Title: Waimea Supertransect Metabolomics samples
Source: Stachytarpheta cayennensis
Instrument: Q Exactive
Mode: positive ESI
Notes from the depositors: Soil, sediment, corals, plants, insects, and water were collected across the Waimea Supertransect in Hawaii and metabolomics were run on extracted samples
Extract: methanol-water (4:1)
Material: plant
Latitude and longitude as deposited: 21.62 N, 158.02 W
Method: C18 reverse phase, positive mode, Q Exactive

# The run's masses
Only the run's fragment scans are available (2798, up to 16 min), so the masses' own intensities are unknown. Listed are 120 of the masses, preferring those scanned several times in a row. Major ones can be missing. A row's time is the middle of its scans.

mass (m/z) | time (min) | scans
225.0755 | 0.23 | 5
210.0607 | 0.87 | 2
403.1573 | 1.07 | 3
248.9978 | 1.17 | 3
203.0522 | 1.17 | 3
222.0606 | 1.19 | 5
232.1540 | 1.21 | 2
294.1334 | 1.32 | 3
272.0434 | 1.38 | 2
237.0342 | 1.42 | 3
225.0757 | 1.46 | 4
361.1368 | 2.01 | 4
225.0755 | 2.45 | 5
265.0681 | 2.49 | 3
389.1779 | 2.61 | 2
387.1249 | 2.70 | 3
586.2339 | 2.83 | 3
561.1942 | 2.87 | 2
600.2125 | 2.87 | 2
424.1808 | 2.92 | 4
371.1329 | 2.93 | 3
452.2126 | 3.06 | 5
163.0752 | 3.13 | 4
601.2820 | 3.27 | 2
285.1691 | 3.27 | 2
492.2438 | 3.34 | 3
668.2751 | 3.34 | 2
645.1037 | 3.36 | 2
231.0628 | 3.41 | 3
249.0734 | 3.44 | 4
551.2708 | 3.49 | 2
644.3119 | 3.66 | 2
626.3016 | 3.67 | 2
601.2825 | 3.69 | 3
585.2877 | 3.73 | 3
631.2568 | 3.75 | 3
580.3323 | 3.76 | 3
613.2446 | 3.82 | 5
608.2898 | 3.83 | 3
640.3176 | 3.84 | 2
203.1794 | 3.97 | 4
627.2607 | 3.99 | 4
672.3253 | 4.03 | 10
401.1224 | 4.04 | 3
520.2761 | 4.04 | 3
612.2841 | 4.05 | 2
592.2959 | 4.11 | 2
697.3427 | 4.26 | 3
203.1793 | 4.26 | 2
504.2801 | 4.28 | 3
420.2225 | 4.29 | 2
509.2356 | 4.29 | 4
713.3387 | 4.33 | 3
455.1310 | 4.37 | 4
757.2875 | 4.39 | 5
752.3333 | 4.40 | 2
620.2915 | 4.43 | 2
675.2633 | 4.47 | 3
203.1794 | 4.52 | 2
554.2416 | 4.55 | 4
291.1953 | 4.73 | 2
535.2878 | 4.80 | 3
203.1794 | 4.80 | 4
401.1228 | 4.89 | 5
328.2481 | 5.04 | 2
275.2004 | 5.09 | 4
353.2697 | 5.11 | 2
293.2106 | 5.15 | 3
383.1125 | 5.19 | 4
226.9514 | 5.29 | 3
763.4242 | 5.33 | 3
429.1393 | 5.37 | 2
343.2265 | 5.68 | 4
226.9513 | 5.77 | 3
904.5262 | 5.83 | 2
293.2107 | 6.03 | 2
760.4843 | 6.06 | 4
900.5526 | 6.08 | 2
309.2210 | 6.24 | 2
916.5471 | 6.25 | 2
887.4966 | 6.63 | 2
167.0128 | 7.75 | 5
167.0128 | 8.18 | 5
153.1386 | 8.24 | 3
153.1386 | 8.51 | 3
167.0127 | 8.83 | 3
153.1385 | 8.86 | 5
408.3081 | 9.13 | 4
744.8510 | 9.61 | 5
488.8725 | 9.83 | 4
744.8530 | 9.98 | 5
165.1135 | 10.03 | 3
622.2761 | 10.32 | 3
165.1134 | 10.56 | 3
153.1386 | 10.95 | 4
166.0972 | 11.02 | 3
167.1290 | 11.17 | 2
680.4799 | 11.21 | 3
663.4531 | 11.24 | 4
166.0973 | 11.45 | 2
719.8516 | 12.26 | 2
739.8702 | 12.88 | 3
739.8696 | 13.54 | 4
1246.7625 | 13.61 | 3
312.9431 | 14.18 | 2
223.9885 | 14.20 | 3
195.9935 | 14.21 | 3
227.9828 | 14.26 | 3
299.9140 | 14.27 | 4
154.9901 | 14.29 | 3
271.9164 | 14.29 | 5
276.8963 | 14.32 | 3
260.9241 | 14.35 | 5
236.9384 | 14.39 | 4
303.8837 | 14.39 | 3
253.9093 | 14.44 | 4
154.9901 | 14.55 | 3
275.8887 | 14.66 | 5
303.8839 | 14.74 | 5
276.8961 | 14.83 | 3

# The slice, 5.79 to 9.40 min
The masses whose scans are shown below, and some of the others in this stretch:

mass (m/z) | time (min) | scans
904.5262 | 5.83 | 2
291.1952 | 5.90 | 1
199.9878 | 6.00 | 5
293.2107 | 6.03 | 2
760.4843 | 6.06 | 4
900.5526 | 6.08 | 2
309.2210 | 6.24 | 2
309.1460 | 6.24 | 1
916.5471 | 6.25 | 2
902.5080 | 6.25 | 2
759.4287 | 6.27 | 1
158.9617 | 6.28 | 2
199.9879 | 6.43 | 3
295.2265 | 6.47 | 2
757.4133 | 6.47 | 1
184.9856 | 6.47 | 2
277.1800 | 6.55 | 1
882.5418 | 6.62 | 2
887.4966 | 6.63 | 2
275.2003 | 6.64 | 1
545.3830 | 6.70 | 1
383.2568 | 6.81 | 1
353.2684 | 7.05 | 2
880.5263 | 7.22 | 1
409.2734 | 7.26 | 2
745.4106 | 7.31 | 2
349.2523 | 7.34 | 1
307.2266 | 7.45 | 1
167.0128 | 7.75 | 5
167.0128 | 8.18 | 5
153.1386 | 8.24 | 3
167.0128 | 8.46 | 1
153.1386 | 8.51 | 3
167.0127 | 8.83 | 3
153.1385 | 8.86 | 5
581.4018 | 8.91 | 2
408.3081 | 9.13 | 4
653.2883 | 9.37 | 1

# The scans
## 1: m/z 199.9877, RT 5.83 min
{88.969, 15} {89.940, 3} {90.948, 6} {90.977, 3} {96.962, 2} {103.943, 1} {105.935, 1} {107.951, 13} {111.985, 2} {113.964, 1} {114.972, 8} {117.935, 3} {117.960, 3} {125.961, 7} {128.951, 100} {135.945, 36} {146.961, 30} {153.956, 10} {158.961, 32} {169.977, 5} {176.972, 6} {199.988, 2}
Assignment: Likely inorganic or metal-containing ion. Estimated probability 0.80.

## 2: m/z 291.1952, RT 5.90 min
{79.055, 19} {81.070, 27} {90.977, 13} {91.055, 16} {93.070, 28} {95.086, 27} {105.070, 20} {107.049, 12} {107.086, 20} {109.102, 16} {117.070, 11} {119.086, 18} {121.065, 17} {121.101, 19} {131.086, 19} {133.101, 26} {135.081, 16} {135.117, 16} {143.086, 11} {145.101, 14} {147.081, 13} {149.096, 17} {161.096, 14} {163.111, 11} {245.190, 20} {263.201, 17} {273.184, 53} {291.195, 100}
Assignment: Composition C18H27O3+; not identified further. Estimated probability 1.00.
Peak assignments: 79.055: C6H7+ | 81.070: C6H9+ | 91.055: C7H7+ | 93.070: C7H9+ | 95.086: C7H11+ | 105.070: C8H9+ | 107.049: C7H7O+ | 107.086: C8H11+ | 109.102: C8H13+ | 117.070: C9H9+ | 119.086: C9H11+ | 121.065: C8H9O+ | 121.101: C9H13+ | 131.086: C10H11+ | 133.101: C10H13+ | 135.081: C9H11O+ | 135.117: C10H15+ | 143.086: C11H11+ | 145.101: C11H13+ | 147.081: C10H11O+ | 149.096: C10H13O+ | 161.096: C11H13O+ | 163.111: C11H15O+ | 245.190: C17H25O+ | 263.201: C17H27O2+ | 291.195: C18H27O3+ precursor

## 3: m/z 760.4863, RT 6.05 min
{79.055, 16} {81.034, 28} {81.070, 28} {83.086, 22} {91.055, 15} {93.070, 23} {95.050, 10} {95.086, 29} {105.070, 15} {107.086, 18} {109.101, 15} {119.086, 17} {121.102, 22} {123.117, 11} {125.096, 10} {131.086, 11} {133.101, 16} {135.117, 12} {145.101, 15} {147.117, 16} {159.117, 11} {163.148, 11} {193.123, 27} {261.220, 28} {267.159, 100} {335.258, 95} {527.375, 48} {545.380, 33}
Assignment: By mass alone: 163.148 C12H19+, 159.117 C12H15+, 147.117 C11H15+, 145.101 C11H13+, 135.117 C10H15+, 133.101 C10H13+, 131.086 C10H11+, 125.096 C8H13O+, 123.117 C9H15+, 121.102 C9H13+, 119.086 C9H11+, 109.101 C8H13+, 107.086 C8H11+, 105.070 C8H9+, 95.086 C7H11+, 95.050 C6H7O+, 93.070 C7H9+, 91.055 C7H7+, 83.086 C6H11+, 81.070 C6H9+, 81.034 C5H5O+, 79.055 C6H7+.

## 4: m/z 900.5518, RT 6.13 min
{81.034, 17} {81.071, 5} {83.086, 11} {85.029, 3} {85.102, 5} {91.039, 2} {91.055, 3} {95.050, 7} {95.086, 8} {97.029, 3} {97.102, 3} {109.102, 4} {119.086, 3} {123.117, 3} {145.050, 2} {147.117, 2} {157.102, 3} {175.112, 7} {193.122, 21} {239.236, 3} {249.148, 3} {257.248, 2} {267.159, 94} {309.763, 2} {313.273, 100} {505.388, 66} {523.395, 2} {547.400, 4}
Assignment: By mass alone: 95.086 C7H11+, 83.086 C6H11+, 81.071 C6H9+, 81.034 C5H5O+.

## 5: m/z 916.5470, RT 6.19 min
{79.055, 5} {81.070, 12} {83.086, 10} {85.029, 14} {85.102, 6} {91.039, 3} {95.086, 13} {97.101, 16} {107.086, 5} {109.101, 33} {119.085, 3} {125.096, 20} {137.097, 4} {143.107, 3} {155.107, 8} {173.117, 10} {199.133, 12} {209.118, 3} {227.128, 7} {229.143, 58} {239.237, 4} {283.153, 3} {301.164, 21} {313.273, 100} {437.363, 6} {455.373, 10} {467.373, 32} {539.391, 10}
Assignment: By mass alone: 155.107 C9H15O2+, 125.096 C8H13O+, 109.101 C8H13+, 97.101 C7H13+, 95.086 C7H11+, 85.102 C6H13+, 85.029 C4H5O2+, 83.086 C6H11+, 81.070 C6H9+.

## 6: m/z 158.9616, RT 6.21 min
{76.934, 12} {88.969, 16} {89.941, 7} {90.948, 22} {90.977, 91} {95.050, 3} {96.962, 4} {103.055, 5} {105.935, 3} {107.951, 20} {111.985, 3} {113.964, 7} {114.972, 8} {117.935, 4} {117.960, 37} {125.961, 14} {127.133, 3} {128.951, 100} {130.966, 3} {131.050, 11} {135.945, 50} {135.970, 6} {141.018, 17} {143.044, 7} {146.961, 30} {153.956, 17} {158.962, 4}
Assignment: Likely salt cluster ion. Estimated probability 0.80.

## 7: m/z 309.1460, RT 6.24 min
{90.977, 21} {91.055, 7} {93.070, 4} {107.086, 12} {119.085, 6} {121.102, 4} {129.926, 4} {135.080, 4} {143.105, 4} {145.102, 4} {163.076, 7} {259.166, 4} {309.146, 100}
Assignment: By mass alone: 145.102 C11H13+, 121.102 C9H13+, 119.085 C9H11+, 107.086 C8H11+, 93.070 C7H9+, 91.055 C7H7+. Often a marker: 91.055 (benzyl or tropylium); isomers are possible.

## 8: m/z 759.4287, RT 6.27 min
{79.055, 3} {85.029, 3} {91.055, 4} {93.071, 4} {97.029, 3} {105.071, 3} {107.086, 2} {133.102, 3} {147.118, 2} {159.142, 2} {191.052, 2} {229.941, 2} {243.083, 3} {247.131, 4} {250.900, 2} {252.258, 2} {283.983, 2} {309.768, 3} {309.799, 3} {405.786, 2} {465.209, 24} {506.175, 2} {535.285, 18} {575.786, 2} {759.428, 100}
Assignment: Likely formula C40H64O12 ([M+Na]+, ion C40H64NaO12+). Estimated probability 0.71.
Peak assignments: 79.055: C6H7+ | 85.029: C4H5O2+ | 91.055: C7H7+ | 93.071: C7H9+ | 97.029: C5H5O2+ | 105.071: C8H9+ | 107.086: C8H11+ | 133.102: C10H13+ | 147.118: C11H15+ | 247.131: C13H20NaO3+ | 465.209: C22H34NaO9+ | 759.428: C40H64NaO12+ precursor

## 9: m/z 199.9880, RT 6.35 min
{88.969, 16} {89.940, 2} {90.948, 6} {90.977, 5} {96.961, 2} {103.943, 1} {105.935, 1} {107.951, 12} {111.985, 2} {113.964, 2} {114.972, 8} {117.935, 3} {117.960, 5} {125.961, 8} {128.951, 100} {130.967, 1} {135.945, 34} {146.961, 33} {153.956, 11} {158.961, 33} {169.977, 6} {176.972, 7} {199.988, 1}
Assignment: Likely inorganic or metal-containing ion. Estimated probability 0.80.

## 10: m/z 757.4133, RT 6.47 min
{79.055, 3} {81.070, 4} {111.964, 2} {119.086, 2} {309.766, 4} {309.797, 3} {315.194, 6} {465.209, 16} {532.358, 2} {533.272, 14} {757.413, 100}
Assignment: Best ion formula, uncertain: C40H62NaO12+. Estimated probability 0.74.
Peak assignments: 79.055: C6H7+ | 81.070: C6H9+ | 119.086: C9H11+ | 315.194: C18H28NaO3+ | 533.272: C27H42NaO9+ | 757.413: C40H62NaO12+ precursor

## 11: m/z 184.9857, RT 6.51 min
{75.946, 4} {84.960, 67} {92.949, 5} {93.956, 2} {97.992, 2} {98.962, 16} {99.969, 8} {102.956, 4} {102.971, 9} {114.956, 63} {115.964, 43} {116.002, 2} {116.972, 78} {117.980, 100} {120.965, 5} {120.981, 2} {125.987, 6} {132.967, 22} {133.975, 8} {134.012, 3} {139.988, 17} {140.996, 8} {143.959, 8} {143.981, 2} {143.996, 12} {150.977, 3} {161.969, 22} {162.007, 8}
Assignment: Likely inorganic or metal-containing ion. Estimated probability 0.80.

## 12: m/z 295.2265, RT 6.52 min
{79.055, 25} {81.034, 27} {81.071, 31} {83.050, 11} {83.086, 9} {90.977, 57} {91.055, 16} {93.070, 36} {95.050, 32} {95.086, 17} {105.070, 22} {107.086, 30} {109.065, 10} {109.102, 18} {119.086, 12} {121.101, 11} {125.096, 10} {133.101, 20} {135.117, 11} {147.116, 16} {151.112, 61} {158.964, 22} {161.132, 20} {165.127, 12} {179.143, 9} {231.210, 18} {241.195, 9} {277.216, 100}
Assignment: Tentatively the lipid FA 18:3;O (C18H30O3, [M+H]+). Estimated probability 0.54.
Peak assignments: 79.055: C6H7+ | 81.034: C5H5O+ | 81.071: C6H9+ | 83.050: C5H7O+ | 83.086: C6H11+ | 91.055: C7H7+ | 93.070: C7H9+ | 95.050: C6H7O+ | 95.086: C7H11+ | 105.070: C8H9+ | 107.086: C8H11+ | 109.065: C7H9O+ | 109.102: C8H13+ | 119.086: C9H11+ | 121.101: C9H13+ | 125.096: C8H13O+ | 133.101: C10H13+ | 135.117: C10H15+ | 147.116: C11H15+ | 151.112: C10H15O+ | 161.132: C12H17+ | 165.127: C11H17O+ | 179.143: C12H19O+ | 231.210: C17H27+ | 241.195: C18H25+ | 277.216: C18H29O2+

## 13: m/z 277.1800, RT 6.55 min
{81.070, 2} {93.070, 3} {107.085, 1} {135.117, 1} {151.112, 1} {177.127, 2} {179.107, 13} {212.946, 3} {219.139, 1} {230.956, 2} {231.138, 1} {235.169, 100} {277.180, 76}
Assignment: Likely formula C17H24O3 ([M+H]+, ion C17H25O3+). Estimated probability 0.74.
Candidates for C17H24O3 [M+H]+, with the chance of each: (3,6-ditert-butyl-2-formylphenyl) acetate, CC(=O)Oc1c(C(C)(C)C)ccc(C(C)(C)C)c1C=O, p=9% | (2,6-ditert-butyl-4-formylphenyl) acetate, CC(=O)Oc1c(C(C)(C)C)cc(C=O)cc1C(C)(C)C, p=4% | CC(=O)OC=C1C=C(C(C)(C)C)C(=O)C(C(C)(C)C)=C1, p=3% | something else, p=84%
Peak assignments: 179.107: C11H15O2+ | 235.169: C15H23O2+ | 277.180: C17H25O3+ precursor

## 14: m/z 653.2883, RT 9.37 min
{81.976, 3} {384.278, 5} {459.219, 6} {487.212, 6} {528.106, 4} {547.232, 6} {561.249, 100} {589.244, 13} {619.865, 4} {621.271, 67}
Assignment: Best ion formula, uncertain: C37H39N4O7+. The selected precursor is its M+2 isotope peak. Estimated probability 0.50.

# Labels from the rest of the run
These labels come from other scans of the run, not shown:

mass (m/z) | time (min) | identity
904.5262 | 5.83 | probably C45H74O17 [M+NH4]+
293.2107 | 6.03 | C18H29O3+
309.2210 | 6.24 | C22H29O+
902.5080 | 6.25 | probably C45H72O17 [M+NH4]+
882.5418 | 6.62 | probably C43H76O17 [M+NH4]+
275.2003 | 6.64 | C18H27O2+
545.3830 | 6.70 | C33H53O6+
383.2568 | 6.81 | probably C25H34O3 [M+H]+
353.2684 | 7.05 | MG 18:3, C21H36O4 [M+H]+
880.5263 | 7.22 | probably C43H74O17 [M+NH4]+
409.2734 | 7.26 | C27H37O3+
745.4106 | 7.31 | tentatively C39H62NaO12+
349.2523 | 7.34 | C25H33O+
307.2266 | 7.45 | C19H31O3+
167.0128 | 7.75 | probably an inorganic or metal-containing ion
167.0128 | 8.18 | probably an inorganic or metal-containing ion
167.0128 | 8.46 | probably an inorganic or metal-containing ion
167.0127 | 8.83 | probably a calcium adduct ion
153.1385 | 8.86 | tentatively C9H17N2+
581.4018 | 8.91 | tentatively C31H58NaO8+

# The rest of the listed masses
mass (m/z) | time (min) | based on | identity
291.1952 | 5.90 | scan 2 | C18H27O3+
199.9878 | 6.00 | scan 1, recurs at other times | probably an inorganic or metal-containing ion (perhaps background, or a peak's tail)
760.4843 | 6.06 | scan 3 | not assigned
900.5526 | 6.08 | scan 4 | not assigned
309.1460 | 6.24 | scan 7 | not assigned
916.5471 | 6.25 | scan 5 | not assigned
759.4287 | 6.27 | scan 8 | probably C40H64O12 [M+Na]+
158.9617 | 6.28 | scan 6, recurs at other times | probably a salt cluster ion (perhaps background, or a peak's tail)
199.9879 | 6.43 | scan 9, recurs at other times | probably an inorganic or metal-containing ion (perhaps background, or a peak's tail)
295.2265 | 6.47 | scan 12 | tentatively FA 18:3;O, C18H30O3 [M+H]+
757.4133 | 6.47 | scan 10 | tentatively C40H62NaO12+
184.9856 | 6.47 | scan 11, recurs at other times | probably an inorganic or metal-containing ion (perhaps background, or a peak's tail)
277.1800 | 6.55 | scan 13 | probably C17H24O3 [M+H]+
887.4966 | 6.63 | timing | probably [M+Na]+ of the molecule that gives 882.5418 (C43H76O17)
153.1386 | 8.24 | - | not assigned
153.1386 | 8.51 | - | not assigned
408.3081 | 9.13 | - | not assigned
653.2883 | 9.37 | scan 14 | perhaps an isotope peak of C37H39N4O7+

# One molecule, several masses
- At 6.62 min, 2 masses probably come from one molecule, C43H76O17: 882.5418 [M+NH4]+ and 887.4966 [M+Na]+.